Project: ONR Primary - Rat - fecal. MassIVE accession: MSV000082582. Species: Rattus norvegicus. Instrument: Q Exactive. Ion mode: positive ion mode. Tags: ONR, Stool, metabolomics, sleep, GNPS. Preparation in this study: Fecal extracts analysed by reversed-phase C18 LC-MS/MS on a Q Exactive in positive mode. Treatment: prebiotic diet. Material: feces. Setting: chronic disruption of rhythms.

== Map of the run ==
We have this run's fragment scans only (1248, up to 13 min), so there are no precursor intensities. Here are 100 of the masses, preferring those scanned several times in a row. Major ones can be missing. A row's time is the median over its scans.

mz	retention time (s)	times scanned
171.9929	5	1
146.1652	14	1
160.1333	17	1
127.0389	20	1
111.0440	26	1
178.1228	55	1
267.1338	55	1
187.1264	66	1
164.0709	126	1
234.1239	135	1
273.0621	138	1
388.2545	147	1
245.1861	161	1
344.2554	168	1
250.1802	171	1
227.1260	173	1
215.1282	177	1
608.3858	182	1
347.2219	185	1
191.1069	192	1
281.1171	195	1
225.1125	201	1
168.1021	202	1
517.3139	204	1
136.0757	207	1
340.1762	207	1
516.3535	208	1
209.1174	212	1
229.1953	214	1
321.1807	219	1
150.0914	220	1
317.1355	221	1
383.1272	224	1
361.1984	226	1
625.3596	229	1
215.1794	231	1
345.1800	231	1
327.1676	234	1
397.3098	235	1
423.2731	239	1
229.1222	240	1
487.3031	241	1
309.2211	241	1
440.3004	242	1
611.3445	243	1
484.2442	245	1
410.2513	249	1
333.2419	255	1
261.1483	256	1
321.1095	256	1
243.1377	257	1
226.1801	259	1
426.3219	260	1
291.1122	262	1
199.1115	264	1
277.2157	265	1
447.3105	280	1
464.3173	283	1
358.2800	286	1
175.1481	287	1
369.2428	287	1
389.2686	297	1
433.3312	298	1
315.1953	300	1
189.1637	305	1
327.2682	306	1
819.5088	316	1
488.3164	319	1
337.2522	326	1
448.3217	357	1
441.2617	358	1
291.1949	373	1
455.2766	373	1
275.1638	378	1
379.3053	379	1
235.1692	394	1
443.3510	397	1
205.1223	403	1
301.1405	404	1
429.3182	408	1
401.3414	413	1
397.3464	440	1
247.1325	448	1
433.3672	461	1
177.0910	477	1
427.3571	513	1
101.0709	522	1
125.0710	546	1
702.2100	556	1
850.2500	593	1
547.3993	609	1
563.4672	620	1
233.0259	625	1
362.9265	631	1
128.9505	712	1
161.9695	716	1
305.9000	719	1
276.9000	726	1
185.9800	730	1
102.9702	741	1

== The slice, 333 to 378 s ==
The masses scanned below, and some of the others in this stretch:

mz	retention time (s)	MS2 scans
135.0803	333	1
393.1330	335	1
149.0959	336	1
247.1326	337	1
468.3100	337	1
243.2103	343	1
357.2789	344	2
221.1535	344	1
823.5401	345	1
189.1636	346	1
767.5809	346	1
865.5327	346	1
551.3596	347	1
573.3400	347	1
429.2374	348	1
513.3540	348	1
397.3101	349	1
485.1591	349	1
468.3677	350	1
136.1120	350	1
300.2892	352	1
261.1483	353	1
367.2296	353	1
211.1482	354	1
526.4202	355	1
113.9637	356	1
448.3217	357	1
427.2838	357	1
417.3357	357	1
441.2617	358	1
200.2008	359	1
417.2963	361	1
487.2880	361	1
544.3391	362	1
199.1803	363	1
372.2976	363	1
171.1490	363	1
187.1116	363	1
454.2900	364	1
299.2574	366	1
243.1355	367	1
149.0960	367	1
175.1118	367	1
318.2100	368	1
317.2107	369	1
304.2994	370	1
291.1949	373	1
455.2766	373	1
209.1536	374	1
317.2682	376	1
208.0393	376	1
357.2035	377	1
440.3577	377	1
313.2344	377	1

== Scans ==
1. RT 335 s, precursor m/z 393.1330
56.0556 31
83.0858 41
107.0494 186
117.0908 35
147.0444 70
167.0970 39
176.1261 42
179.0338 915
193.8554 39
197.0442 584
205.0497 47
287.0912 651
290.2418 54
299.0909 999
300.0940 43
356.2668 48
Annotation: Composition C23H21O6+; not identified further. Class: Diarylheptanoids.
Peak assignments:
83.0858 C6H11+
107.0494 C7H7O+
147.0444 C9H7O2+
179.0338 C9H7O4+
197.0442 C9H9O5+ (C14H12O lost)
205.0497 C11H9O4+ (C12H12O2 lost)
287.0912 C16H15O5+ (C7H6O lost)
299.0909 C17H15O5+ (C6H6O lost)

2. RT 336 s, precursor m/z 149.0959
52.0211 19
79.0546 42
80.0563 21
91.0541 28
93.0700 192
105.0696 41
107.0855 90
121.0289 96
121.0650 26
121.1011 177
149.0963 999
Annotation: Composition C10H13O+; not identified further.
Peak assignments:
79.0546 C6H7+ (C4H6O lost)
91.0541 C7H7+ (C3H6O lost)
93.0700 C7H9+ (C3H4O lost)
105.0696 C8H9+ (C2H4O lost)
107.0855 C8H11+ (C2H2O lost)
121.0650 C8H9O+ (C2H4 lost)
121.1011 C9H13+ (CO lost)
149.0963 C10H13O+ (precursor)

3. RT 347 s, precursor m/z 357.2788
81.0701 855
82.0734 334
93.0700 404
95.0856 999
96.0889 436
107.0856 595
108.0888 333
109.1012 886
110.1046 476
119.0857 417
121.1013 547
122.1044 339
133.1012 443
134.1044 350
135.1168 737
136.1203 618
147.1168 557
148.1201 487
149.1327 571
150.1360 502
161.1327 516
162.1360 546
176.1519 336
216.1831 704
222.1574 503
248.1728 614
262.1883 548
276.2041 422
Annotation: Composition C24H37O2+; not identified further. Possibly formed in the source. Some main peaks are unassigned, so the spectrum may be mixed.

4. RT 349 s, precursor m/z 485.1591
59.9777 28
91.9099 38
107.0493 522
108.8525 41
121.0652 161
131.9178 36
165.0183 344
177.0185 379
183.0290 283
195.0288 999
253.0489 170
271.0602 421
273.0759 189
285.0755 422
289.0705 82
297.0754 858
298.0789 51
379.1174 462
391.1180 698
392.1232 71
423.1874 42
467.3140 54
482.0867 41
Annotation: C29H25O7+; most likely C29H24O7 as [M+H]+. No structure assigned. Class: Diarylheptanoids.
Peak assignments:
107.0493 C7H7O+
121.0652 C8H9O+
165.0183 C8H5O4+
177.0185 C9H5O4+
183.0290 C8H7O5+
195.0288 C9H7O5+
253.0489 C15H9O4+
271.0602 C15H11O5+
273.0759 C15H13O5+
285.0755 C16H13O5+
289.0705 C15H13O6+ (C14H12O lost)
297.0754 C17H13O5+ (C12H12O2 lost)
379.1174 C22H19O6+ (C7H6O lost)
391.1180 C23H19O6+ (C6H6O lost)

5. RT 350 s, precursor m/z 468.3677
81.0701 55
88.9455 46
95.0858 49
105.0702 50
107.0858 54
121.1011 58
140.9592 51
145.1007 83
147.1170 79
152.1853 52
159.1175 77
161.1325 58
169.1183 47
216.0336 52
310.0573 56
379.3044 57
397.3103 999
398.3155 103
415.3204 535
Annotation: Formula C27H46O5, ion [M+NH4]+. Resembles trihydroxycholestanoic acid (CC(CCCC(C)C1CCC2C3C(O)CC4CC(O)CCC4(C)C3CC(O)C12C)C(=O)O) but not peak for peak; possibly an isomer. Compound class: Lipids and lipid-like molecules / Steroids and steroid derivatives.
Peak assignments:
81.0701 C6H9+
95.0858 C7H11+
105.0702 C8H9+
107.0858 C8H11+
121.1011 C9H13+
145.1007 C11H13+
147.1170 C11H15+
159.1175 C12H15+
161.1325 C12H17+
397.3103 C27H41O2+
415.3204 C27H43O3+ (2 H2O + NH3 lost)

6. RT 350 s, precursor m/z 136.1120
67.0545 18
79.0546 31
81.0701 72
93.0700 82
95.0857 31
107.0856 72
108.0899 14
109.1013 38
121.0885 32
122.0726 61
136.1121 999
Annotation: Composition C9H14N+; not identified further.
Peak assignments:
67.0545 C5H7+ (C4H7N lost)
79.0546 C6H7+ (C3H7N lost)
81.0701 C6H9+ (C3H5N lost)
93.0700 C7H9+ (C2H5N lost)
95.0857 C7H11+ (C2H3N lost)
107.0856 C8H11+ (CH3N lost)
109.1013 C8H13+ (HCN lost)
121.0885 C8H11N+•
136.1121 C9H14N+ (precursor)

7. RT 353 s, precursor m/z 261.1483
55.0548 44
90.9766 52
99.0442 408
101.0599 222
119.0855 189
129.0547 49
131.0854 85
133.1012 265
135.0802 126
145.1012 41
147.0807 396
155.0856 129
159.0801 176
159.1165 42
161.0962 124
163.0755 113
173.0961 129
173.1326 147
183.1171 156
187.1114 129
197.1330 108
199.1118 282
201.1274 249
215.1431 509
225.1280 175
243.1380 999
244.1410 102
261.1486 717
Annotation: C16H21O3+; most likely C16H20O3 as [M+H]+. No structure assigned.
Peak assignments:
55.0548 C4H7+
99.0442 C5H7O2+ (C11H14O lost)
101.0599 C5H9O2+ (C11H12O lost)
119.0855 C9H11+ (C7H10O3 lost)
129.0547 C6H9O3+ (C10H12 lost)
131.0854 C10H11+ (C6H10O3 lost)
133.1012 C10H13+ (C6H8O3 lost)
135.0802 C9H11O+ (C7H10O2 lost)
145.1012 C11H13+ (C5H8O3 lost)
147.0807 C10H11O+ (C6H10O2 lost)
155.0856 C12H11+ (C4H10O3 lost)
159.0801 C11H11O+ (C5H10O2 lost)
159.1165 C12H15+ (C4H6O3 lost)
161.0962 C11H13O+ (C5H8O2 lost)
163.0755 C10H11O2+ (C6H10O lost)
173.0961 C12H13O+ (C4H8O2 lost)
173.1326 C13H17+ (C3H4O3 lost)
183.1171 C14H15+ (C2H6O3 lost)
187.1114 C13H15O+ (C3H6O2 lost)
197.1330 C15H17+ (CH2O2 + H2O lost)
199.1118 C14H15O+ (C2H6O2 lost)
201.1274 C14H17O+ (C2H4O2 lost)
215.1431 C15H19O+ (CH2O2 lost)
225.1280 C16H17O+ (2 H2O lost)
243.1380 C16H19O2+ (H2O lost)
261.1486 C16H21O3+ (precursor)
Possible structures (probability):
CC(O)C=CC1C=CC(=O)C1=CCCCCCC(=O)O as [M+H-H2O]+, p=0.05
CC=CCC1C=CC(=O)C1=CCC1CCCC(=O)O1 as [M+H]+, p=0.05
none of these, p=0.90

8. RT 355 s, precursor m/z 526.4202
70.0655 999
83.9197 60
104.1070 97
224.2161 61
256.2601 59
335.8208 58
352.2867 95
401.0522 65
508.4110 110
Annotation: Precursor loses H2O to 508.4110. Small ions: 104.1070 C5H14NO+, 70.0655 C4H8N+. Commonly read as 70.0655 (proline immonium), though other structures fit. Tentative formulas, best first: C29H56N3O5+, score 0.27. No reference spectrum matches.

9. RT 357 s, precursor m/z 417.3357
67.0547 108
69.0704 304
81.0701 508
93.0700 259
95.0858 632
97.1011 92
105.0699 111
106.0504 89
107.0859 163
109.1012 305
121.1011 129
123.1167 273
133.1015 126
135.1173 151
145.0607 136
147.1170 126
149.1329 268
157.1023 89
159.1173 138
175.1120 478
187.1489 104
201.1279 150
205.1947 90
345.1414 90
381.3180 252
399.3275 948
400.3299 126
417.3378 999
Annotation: C27H45O3+; most likely C27H44O3 as [M+H]+. No structure assigned. Class: Steroids and steroid derivatives.
Peak assignments:
67.0547 C5H7+
69.0704 C5H9+
81.0701 C6H9+
93.0700 C7H9+
95.0858 C7H11+
97.1011 C7H13+
105.0699 C8H9+
107.0859 C8H11+
109.1012 C8H13+
121.1011 C9H13+
123.1167 C9H15+
133.1015 C10H13+
135.1173 C10H15+
147.1170 C11H15+
149.1329 C11H17+
157.1023 C12H13+
159.1173 C12H15+
175.1120 C12H15O+
187.1489 C14H19+
201.1279 C14H17O+
205.1947 C15H25+
399.3275 C27H43O2+ (H2O lost)
417.3378 C27H45O3+ (precursor)
Possible structures for C27H44O3 [M+H]+ (probability):
3beta,26-dihydroxycholest-5-en-7-one, CC(CO)CCCC(C)C1CCC2C3C(=O)C=C4CC(O)CCC4(C)C3CCC12C, p=0.14
7-keto-25-hydroxycholesterol, CC(CCCC(C)(C)O)C1CCC2C3C(=O)C=C4CC(O)CCC4(C)C3CCC12C, p=0.04
CC(CCC(C)(C)O)C1CCC2C3C(=O)C=C4CC(C)(O)CCC4(C)C3CCC12C, p=0.03
none of these, p=0.79

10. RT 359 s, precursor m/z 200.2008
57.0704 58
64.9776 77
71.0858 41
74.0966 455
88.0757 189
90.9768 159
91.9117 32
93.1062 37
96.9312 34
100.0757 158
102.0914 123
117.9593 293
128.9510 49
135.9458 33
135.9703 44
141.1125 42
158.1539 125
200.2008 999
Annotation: C12H26NO+; most likely C12H25NO as [M+H]+. No structure assigned.
Peak assignments:
57.0704 C4H9+ (C8H17NO lost)
71.0858 C5H11+ (C7H15NO lost)
74.0966 C4H12N+ (C8H14O lost)
88.0757 C4H10NO+ (C8H16 lost)
100.0757 C5H10NO+ (C7H16 lost)
102.0914 C5H12NO+ (C7H14 lost)
158.1539 C9H20NO+ (C3H6 lost)
200.2008 C12H26NO+ (precursor)
Possible structures for C12H25NO [M+H]+ (probability):
N,N-diethyloctanamide, CCCCCCCC(=O)N(CC)CC, p=0.34
N-methyl-N-propyloctanamide, CCCCCCCC(=O)N(C)CCC, p=0.08
Dodecanamide, CCCCCCCCCCCC(N)=O, p=0.03
none of these, p=0.55

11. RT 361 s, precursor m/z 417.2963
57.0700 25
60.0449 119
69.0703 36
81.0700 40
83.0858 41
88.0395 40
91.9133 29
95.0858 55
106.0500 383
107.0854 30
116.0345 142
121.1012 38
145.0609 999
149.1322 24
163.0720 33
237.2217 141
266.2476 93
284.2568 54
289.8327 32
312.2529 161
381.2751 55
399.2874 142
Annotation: C21H41N2O6+; most likely C21H40N2O6 as [M+H]+. No structure assigned. Class: Carboxylic acids and derivatives.
Peak assignments:
60.0449 C2H6NO+
81.0700 C6H9+
83.0858 C6H11+
88.0395 C3H6NO2+
95.0858 C7H11+
106.0500 C3H8NO3+
116.0345 C4H6NO3+
145.0609 C5H9N2O3+
237.2217 C16H29O+ (C5H12N2O5 lost)
266.2476 C17H32NO+ (C4H9NO5 lost)
312.2529 C18H34NO3+ (C3H7NO3 lost)
381.2751 C21H37N2O4+ (2 H2O lost)
399.2874 C21H39N2O5+ (H2O lost)
Possible structures for C21H40N2O6 [M+H]+ (probability):
CCCCCCCCCCCCCC(O)CC(=O)NCC(=O)NC(CO)C(=O)O (in silico), p=0.15
CC(C)CCCCCCCCCCC(O)CC(=O)NCC(=O)NC(CO)C(=O)O (in silico), p=0.06
none of these, p=0.79

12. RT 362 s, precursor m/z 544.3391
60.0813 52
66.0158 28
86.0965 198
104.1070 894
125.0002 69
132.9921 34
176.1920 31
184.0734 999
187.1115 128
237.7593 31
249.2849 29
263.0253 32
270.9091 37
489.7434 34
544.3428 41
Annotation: Fragments are those of a lysophosphatidylcholine. Mass fits LPC 20:4, C28H50NO7P, as [M+H]+.
Peak assignments:
60.0813 C3H10N+
86.0965 C5H12N+
104.1070 C5H14NO+
125.0002 C2H6O4P+
184.0734 C5H15NO4P+
187.1115 C13H15O+
544.3428 C28H51NO7P+ (precursor)

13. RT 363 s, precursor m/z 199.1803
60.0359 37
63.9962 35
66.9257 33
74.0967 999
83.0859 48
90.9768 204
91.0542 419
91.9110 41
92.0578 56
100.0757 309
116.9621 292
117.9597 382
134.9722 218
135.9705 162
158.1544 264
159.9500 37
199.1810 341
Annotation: C11H23N2O+; most likely C11H22N2O as [M+H]+. No structure assigned. Class: Organic carbonic acids and derivatives.
Peak assignments:
74.0967 C4H12N+ (C7H11NO lost)
83.0859 C6H11+ (C5H12N2O lost)
91.0542 C7H7+
100.0757 C5H10NO+ (C6H13N lost)
158.1544 C9H20NO+ (C2H3N lost)
199.1810 C11H23N2O+ (precursor)
Possible structures for C11H22N2O [M+H]+ (probability):
3-cyclohexyl-1,1-diethylurea, CCN(CC)C(=O)NC1CCCCC1, p=0.38
none of these, p=0.62

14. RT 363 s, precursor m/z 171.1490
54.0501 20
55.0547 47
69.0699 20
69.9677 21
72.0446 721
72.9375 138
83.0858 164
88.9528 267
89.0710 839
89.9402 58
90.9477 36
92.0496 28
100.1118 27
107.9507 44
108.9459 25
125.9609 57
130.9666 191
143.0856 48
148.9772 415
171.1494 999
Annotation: Composition C9H19N2O+; not identified further.
Peak assignments:
55.0547 C4H7+ (C5H12N2O lost)
72.0446 C3H6NO+ (C6H13N lost)
83.0858 C6H11+ (C3H8N2O lost)
89.0710 C3H9N2O+ (C6H10 lost)
171.1494 C9H19N2O+ (precursor)
Possible structures for C9H18N2O [M+H]+ (probability):
3-Cyclohexyl-1,1-dimethylurea, CN(C)C(=O)NC1CCCCC1, p=0.37
none of these, p=0.63

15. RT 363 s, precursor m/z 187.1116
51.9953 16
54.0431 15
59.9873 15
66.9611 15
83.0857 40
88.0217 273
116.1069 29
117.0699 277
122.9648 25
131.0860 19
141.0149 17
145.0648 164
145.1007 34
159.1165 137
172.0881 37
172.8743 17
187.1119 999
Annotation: Composition C13H15O+; not identified further.
Peak assignments:
83.0857 C6H11+ (C7H4O lost)
117.0699 C9H9+ (C4H6O lost)
131.0860 C10H11+ (C3H4O lost)
145.0648 C10H9O+ (C3H6 lost)
145.1007 C11H13+ (C2H2O lost)
159.1165 C12H15+ (CO lost)
172.0881 C12H12O+•
187.1119 C13H15O+ (precursor)

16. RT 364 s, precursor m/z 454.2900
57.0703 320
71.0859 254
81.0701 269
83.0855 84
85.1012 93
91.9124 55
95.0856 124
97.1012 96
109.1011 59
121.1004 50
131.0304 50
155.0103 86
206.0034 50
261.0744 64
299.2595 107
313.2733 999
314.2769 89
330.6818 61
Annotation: Composition C21H45NO7P+; not identified further. Class: Glycerophospholipids.
Peak assignments:
57.0703 C4H9+
71.0859 C5H11+
81.0701 C6H9+
83.0855 C6H11+
85.1012 C6H13+
95.0856 C7H11+
97.1012 C7H13+
109.1011 C8H13+
121.1004 C9H13+
155.0103 C3H8O5P+
299.2595 C18H35O3+ (C3H10NO4P lost)
313.2733 C19H37O3+ (C2H8NO4P lost)

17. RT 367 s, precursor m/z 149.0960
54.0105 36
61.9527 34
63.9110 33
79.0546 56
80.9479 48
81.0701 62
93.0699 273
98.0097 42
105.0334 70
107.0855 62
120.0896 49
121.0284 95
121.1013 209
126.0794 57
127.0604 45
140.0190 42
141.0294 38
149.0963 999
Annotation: Composition C10H13O+; not identified further.
Peak assignments:
79.0546 C6H7+ (C4H6O lost)
81.0701 C6H9+ (C4H4O lost)
93.0699 C7H9+ (C3H4O lost)
105.0334 C7H5O+ (C3H8 lost)
107.0855 C8H11+ (C2H2O lost)
121.1013 C9H13+ (CO lost)
149.0963 C10H13O+ (precursor)
Possible structures for C10H12O [M+H]+ (probability):
8-methyltetracyclo[4.3.0.01,3.06,8]nonan-9-one, CC12CC13CCC1CC13C2=O, p=0.08
(3-methyl-2-prop-2-enylcyclopent-2-en-1-ylidene)methanone, C=CCC1=C(C)CCC1=C=O, p=0.06
2-buta-1,3-dienylcyclohex-2-en-1-one, C=CC=CC1=CCCCC1=O, p=0.03
none of these, p=0.83

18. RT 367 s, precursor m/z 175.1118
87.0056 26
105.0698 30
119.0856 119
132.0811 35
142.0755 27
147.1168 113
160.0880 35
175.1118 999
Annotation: Composition C12H15O+; not identified further.
Peak assignments:
105.0698 C8H9+ (C4H6O lost)
119.0856 C9H11+ (C3H4O lost)
147.1168 C11H15+ (CO lost)
160.0880 C11H12O+•
175.1118 C12H15O+ (precursor)

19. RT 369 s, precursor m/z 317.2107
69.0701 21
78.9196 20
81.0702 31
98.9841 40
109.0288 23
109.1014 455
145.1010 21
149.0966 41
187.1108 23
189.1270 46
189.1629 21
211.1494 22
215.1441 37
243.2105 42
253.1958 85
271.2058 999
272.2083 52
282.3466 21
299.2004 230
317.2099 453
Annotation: Composition C20H29O3+; not identified further.
Peak assignments:
109.1014 C8H13+
149.0966 C10H13O+ (C10H16O2 lost)
189.1270 C13H17O+ (C7H12O2 lost)
243.2105 C18H27+ (C2H2O3 lost)
253.1958 C19H25+ (CH2O2 + H2O lost)
271.2058 C19H27O+ (CH2O2 lost)
299.2004 C20H27O2+ (H2O lost)
317.2099 C20H29O3+ (precursor)

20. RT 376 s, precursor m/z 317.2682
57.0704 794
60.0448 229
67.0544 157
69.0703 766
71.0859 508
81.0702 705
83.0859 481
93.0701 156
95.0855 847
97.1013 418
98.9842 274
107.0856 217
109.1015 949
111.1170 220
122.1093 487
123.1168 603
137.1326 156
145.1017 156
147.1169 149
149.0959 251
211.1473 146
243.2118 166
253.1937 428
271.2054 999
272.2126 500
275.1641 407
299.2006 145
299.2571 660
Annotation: Composition C18H37O4+; not identified further.
Peak assignments:
57.0704 C4H9+
67.0544 C5H7+
69.0703 C5H9+
71.0859 C5H11+
81.0702 C6H9+
83.0859 C6H11+
93.0701 C7H9+
95.0855 C7H11+
97.1013 C7H13+
107.0856 C8H11+
109.1015 C8H13+
111.1170 C8H15+
123.1168 C9H15+
137.1326 C10H17+
145.1017 C11H13+
147.1169 C11H15+
149.0959 C10H13O+

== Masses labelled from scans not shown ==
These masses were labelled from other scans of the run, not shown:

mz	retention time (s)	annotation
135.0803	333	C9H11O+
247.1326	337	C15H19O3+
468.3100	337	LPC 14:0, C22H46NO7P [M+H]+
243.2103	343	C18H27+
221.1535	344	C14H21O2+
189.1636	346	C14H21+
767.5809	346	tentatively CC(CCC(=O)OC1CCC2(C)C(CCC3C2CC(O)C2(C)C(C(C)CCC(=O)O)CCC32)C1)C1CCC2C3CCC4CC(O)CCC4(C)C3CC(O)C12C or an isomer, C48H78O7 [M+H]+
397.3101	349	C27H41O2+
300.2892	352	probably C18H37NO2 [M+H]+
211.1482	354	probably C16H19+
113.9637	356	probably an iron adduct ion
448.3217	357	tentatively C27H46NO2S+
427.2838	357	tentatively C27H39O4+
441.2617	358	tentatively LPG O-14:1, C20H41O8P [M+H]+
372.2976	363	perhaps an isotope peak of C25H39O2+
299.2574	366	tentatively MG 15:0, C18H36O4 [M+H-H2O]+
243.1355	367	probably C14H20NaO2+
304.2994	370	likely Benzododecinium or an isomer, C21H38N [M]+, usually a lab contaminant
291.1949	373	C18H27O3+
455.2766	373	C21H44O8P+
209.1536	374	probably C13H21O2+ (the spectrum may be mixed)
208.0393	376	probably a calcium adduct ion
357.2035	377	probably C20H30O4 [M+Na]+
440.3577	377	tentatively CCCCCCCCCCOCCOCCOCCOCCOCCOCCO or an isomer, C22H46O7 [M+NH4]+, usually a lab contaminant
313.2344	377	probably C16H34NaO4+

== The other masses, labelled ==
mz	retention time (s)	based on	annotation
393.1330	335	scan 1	C23H21O6+
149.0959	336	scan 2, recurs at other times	C10H13O+ (perhaps background, or a peak's tail)
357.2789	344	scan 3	probably C24H37O2+ (the spectrum may be mixed)
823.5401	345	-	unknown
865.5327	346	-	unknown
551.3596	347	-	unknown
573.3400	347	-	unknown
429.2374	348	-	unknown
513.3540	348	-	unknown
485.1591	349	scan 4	probably C29H24O7 [M+H]+
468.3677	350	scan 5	tentatively trihydroxycholestanoic acid or an isomer, C27H46O5 [M+NH4]+
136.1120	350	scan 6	C9H14N+
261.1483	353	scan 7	probably C16H20O3 [M+H]+
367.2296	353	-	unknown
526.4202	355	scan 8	unknown
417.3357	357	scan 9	probably C27H44O3 [M+H]+
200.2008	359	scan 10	probably C12H25NO [M+H]+
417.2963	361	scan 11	probably C21H40N2O6 [M+H]+
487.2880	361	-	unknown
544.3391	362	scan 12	LPC 20:4, C28H50NO7P [M+H]+
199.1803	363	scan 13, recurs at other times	probably C11H22N2O [M+H]+ (perhaps background, or a peak's tail)
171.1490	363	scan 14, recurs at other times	C9H19N2O+ (perhaps background, or a peak's tail)
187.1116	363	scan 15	C13H15O+
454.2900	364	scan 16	C21H45NO7P+
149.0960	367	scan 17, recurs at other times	C10H13O+ (perhaps background, or a peak's tail)
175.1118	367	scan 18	C12H15O+
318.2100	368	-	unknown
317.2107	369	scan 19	C20H29O3+
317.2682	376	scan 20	C18H37O4+